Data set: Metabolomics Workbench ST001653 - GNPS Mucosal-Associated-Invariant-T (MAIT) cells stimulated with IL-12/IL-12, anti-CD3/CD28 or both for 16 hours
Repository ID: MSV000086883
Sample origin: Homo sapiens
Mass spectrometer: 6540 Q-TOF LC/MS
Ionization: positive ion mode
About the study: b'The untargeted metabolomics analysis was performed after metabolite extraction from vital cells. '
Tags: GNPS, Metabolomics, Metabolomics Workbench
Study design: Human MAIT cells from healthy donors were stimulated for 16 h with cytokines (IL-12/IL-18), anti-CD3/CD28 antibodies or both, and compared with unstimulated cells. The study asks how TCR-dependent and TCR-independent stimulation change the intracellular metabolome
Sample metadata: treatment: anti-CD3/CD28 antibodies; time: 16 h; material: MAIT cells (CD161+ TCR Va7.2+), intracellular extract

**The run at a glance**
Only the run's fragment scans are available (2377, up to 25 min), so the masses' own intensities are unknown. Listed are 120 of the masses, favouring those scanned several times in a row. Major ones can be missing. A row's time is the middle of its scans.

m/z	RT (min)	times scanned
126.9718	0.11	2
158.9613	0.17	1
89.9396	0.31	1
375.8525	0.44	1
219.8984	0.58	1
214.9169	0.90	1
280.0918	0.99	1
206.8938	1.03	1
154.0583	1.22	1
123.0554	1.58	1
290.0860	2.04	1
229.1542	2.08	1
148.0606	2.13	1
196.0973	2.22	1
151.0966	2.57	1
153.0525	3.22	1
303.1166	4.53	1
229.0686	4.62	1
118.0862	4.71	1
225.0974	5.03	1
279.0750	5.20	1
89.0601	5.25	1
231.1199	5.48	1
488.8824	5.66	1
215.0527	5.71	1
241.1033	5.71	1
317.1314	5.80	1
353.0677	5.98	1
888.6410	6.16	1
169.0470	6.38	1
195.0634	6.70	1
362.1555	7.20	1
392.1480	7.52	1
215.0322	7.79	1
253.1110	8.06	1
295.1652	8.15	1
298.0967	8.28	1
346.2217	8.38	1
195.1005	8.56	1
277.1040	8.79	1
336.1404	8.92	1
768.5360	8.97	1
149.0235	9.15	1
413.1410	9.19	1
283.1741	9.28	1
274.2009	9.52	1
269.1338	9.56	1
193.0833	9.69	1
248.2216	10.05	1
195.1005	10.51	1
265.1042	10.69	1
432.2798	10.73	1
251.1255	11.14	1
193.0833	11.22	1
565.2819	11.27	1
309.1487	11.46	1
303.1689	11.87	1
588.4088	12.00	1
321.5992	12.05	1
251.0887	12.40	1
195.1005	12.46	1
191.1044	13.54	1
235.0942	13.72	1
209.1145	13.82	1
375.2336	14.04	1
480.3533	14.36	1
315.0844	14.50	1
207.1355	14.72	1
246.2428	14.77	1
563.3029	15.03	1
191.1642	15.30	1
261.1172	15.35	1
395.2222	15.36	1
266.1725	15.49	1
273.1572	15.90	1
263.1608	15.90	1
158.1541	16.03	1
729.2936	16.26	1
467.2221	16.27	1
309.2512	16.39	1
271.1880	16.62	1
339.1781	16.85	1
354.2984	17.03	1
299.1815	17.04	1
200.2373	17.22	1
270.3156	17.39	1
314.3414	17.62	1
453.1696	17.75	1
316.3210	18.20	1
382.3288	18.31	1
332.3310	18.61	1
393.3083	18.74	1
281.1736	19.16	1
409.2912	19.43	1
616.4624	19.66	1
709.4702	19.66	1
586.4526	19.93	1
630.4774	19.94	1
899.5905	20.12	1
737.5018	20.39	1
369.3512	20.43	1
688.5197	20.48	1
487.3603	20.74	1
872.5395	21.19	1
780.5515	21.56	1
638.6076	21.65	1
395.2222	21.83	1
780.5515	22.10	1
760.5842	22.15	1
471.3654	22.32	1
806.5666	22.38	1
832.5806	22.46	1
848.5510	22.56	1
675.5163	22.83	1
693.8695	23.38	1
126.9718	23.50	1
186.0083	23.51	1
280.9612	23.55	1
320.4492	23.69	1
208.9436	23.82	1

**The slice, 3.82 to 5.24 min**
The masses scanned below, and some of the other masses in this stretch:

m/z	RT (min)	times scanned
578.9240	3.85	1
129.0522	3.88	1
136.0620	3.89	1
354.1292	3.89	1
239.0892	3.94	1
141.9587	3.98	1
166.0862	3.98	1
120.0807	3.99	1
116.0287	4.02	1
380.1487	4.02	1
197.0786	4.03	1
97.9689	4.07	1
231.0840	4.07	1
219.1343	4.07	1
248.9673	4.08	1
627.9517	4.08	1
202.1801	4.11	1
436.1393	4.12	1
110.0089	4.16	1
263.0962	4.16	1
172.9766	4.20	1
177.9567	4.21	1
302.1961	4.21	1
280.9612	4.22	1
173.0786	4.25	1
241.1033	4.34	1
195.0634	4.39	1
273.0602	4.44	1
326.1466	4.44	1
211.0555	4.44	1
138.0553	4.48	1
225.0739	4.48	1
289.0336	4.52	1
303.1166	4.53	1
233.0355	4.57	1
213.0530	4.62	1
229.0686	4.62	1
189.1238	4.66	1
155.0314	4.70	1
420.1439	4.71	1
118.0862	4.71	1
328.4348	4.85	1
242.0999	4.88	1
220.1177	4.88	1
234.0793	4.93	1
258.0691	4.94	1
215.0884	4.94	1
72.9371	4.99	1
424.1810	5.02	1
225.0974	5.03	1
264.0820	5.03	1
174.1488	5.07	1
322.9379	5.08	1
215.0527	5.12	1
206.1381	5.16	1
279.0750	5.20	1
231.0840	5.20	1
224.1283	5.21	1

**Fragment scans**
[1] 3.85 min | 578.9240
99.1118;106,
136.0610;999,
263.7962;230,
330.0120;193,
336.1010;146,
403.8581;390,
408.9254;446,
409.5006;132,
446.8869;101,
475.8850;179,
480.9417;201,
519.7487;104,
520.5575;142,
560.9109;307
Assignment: Reads as inorganic or metal-containing ion. (p = 0.65)

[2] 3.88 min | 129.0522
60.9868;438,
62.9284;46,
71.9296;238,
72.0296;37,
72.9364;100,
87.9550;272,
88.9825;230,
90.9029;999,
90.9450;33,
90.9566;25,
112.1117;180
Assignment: Reads as inorganic or metal-containing ion. This scan alone may not settle the call. (p = 0.77)

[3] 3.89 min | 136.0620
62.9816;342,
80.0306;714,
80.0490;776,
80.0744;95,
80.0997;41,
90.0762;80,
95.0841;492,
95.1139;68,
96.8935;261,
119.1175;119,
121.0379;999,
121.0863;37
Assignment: Composition C5H6N5+; not identified further. Some main peaks are unassigned, so the spectrum may be mixed.

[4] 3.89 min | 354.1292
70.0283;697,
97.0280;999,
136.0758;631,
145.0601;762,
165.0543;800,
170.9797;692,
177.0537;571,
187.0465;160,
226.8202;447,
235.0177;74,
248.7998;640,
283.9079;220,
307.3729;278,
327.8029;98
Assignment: By mass alone: 145.0601 C5H9N2O3+, 136.0758 C8H10NO+, 70.0283 C3H4NO+. Ranked ion formulas (unconfirmed): C15H20N3O7+, score 0.28.

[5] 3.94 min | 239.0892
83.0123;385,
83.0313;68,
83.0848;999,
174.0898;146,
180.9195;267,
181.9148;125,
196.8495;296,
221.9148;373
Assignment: By mass alone: 83.0848 C6H11+, 83.0123 C4H3O2+.

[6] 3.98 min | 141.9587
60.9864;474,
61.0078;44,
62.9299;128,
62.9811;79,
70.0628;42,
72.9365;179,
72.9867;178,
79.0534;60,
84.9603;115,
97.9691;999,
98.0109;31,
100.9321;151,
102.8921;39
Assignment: Reads as inorganic or metal-containing ion. (p = 0.80)

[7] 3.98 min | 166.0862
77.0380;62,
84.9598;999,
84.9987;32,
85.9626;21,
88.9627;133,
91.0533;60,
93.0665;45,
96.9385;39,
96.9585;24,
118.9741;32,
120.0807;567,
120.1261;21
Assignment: Composition C9H12NO2+; not identified further. This scan alone may not settle the call. Some main peaks are unassigned, so the spectrum may be mixed.

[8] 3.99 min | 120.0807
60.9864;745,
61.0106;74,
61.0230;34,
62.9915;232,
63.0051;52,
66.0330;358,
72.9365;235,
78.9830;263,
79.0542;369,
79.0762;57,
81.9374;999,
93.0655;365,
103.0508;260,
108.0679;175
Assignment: Tentative composition C8H10N+. Some main peaks are unassigned, so the spectrum may be mixed.

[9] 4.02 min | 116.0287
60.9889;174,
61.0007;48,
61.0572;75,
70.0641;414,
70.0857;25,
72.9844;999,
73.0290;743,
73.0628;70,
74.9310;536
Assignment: No annotation.

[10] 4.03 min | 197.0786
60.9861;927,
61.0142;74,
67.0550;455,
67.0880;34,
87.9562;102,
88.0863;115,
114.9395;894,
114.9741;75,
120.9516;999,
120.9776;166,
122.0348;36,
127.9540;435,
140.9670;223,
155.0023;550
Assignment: By mass alone: 88.0863 C3H10N3+, 67.0550 C5H7+.

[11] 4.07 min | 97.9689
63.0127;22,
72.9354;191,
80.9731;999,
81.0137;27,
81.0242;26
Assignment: Reads as inorganic or metal-containing ion. This scan alone may not settle the call. (p = 0.78)

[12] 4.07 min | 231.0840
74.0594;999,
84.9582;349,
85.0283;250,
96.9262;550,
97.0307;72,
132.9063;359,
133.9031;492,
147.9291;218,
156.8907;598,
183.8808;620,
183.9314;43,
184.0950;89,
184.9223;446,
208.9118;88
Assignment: By mass alone: 74.0594 C3H8NO+.

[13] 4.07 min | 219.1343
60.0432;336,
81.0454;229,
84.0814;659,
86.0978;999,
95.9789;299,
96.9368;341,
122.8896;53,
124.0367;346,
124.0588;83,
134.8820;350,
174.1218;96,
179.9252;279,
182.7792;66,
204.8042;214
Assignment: Composition C9H19N2O4+; not identified further. This scan alone may not settle the call.

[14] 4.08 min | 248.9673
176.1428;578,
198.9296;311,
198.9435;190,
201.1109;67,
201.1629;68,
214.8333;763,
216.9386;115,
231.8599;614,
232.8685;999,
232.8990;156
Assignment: Reads as inorganic or metal-containing ion. (p = 0.65)

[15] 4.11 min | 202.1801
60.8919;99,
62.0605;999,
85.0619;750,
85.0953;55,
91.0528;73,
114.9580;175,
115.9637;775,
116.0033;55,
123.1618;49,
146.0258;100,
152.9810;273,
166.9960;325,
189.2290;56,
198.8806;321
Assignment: Likely formula C11H23NO2 ([M+H]+, ion C11H24NO2+). Some main peaks are unassigned, so the spectrum may be mixed.

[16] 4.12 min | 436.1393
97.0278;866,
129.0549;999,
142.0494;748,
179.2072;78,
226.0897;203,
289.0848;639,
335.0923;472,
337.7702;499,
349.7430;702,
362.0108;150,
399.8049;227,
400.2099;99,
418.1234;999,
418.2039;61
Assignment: By mass alone: 142.0494 C6H8NO3+, 129.0549 C6H9O3+.

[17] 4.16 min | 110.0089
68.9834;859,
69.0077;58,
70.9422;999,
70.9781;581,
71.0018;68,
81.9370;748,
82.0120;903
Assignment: Reads as inorganic or metal-containing ion. (p = 0.65)

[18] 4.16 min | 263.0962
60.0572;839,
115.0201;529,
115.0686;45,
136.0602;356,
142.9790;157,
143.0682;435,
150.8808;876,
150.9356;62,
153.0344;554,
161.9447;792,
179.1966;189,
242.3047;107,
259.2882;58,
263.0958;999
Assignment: Tentative composition C12H15N4OS+. This scan alone may not settle the call.

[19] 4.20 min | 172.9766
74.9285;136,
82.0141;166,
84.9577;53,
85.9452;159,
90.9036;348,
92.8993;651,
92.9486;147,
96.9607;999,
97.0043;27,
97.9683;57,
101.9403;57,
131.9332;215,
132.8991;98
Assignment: Reads as inorganic or metal-containing ion. (p = 0.80)

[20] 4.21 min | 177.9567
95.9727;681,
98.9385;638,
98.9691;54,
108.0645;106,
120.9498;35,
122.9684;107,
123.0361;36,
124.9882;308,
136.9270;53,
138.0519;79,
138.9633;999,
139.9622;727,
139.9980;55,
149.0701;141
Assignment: Reads as inorganic or metal-containing ion. (p = 0.65)

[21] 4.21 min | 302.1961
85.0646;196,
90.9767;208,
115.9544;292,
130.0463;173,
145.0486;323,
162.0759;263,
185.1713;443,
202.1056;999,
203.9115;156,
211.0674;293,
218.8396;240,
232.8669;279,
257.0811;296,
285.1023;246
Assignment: Tentative composition C15H28NO5+. This scan alone may not settle the call. Some main peaks are unassigned, so the spectrum may be mixed.

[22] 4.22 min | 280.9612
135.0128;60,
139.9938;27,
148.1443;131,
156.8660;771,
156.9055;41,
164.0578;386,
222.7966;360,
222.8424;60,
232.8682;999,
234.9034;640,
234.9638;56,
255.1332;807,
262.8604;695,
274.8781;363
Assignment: Reads as inorganic or metal-containing ion. (p = 0.65)

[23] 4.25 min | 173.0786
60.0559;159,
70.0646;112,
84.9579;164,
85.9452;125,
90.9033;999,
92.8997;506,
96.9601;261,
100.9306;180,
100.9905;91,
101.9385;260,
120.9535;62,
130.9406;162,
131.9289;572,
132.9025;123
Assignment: Reads as inorganic or metal-containing ion. (p = 0.80)

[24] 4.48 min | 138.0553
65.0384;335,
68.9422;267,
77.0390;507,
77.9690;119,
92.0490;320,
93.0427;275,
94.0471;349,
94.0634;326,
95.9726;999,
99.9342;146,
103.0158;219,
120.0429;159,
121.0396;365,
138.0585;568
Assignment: Precursor loses CH2O2 to 92.0490. By mass alone: 92.0490 C6H6N+, 77.0390 C6H5+, 65.0384 C5H5+.

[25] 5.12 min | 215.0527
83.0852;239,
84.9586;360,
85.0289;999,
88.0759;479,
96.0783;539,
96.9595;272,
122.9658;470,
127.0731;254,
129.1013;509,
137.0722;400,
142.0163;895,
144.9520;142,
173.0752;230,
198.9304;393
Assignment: By mass alone: 85.0289 C4H5O2+.

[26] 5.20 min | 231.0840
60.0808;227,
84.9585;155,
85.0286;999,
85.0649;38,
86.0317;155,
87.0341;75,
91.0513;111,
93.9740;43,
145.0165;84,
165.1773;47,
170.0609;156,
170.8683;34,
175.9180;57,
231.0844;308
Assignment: By mass alone: 60.0808 C3H10N+.

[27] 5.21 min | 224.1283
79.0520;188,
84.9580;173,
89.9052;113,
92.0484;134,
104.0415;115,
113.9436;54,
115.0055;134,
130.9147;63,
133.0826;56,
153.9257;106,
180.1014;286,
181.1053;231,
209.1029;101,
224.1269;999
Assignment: Tentative composition C12H18NO3+.

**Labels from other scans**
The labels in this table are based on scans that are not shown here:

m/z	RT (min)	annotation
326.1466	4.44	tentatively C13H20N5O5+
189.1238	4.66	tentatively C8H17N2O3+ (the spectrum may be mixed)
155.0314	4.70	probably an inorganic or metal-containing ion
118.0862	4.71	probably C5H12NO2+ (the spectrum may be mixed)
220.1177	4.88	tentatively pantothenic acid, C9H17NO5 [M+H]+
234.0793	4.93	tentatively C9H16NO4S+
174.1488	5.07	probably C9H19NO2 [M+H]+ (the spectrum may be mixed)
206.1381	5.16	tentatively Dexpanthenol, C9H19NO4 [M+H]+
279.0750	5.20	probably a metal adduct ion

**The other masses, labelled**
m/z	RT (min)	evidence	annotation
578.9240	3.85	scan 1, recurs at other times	probably an inorganic or metal-containing ion (perhaps background, or a peak's tail)
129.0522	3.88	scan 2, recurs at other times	probably an inorganic or metal-containing ion (perhaps background, or a peak's tail)
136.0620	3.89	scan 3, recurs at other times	probably C5H6N5+ (the spectrum may be mixed) (perhaps background, or a peak's tail)
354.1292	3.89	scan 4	unknown
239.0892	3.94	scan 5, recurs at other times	unknown (perhaps background, or a peak's tail)
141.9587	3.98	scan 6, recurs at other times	probably an inorganic or metal-containing ion (perhaps background, or a peak's tail)
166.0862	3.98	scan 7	probably C9H12NO2+ (the spectrum may be mixed)
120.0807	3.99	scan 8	tentatively C8H10N+ (the spectrum may be mixed)
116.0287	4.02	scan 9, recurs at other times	unknown (perhaps background, or a peak's tail)
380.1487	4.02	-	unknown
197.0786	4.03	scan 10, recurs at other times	unknown (perhaps background, or a peak's tail)
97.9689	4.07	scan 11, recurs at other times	probably an inorganic or metal-containing ion (perhaps background, or a peak's tail)
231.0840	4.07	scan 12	unknown
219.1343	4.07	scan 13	probably C9H19N2O4+
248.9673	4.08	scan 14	probably an inorganic or metal-containing ion
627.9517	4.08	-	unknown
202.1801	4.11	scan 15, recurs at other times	probably C11H23NO2 [M+H]+ (the spectrum may be mixed) (perhaps background, or a peak's tail)
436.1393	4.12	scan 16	unknown
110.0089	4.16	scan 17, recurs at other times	probably an inorganic or metal-containing ion (perhaps background, or a peak's tail)
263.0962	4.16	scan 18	tentatively C12H15N4OS+
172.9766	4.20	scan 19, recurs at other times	probably an inorganic or metal-containing ion (perhaps background, or a peak's tail)
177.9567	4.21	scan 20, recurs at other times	probably an inorganic or metal-containing ion (perhaps background, or a peak's tail)
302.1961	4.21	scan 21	tentatively C15H28NO5+ (the spectrum may be mixed)
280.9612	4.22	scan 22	probably an inorganic or metal-containing ion
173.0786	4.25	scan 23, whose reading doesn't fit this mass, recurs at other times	unknown (perhaps background, or a peak's tail)
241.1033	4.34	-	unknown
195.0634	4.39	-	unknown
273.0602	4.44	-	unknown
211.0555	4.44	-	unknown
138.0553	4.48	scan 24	unknown
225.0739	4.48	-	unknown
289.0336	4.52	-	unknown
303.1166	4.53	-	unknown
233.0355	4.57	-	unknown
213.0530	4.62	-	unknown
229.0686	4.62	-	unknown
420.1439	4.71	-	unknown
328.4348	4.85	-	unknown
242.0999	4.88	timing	probably [M+Na]+ of the molecule that gives 220.1177 (tentatively pantothenic acid)
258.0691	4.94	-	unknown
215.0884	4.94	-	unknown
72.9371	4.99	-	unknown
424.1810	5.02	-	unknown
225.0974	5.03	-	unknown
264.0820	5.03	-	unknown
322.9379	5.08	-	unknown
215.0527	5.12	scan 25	unknown
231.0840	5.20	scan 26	unknown
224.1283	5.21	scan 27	tentatively C12H18NO3+

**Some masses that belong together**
- At 4.88 min, 2 masses probably come from one molecule, tentatively pantothenic acid (C9H17NO5): 220.1177 [M+H]+ and 242.0999 [M+Na]+.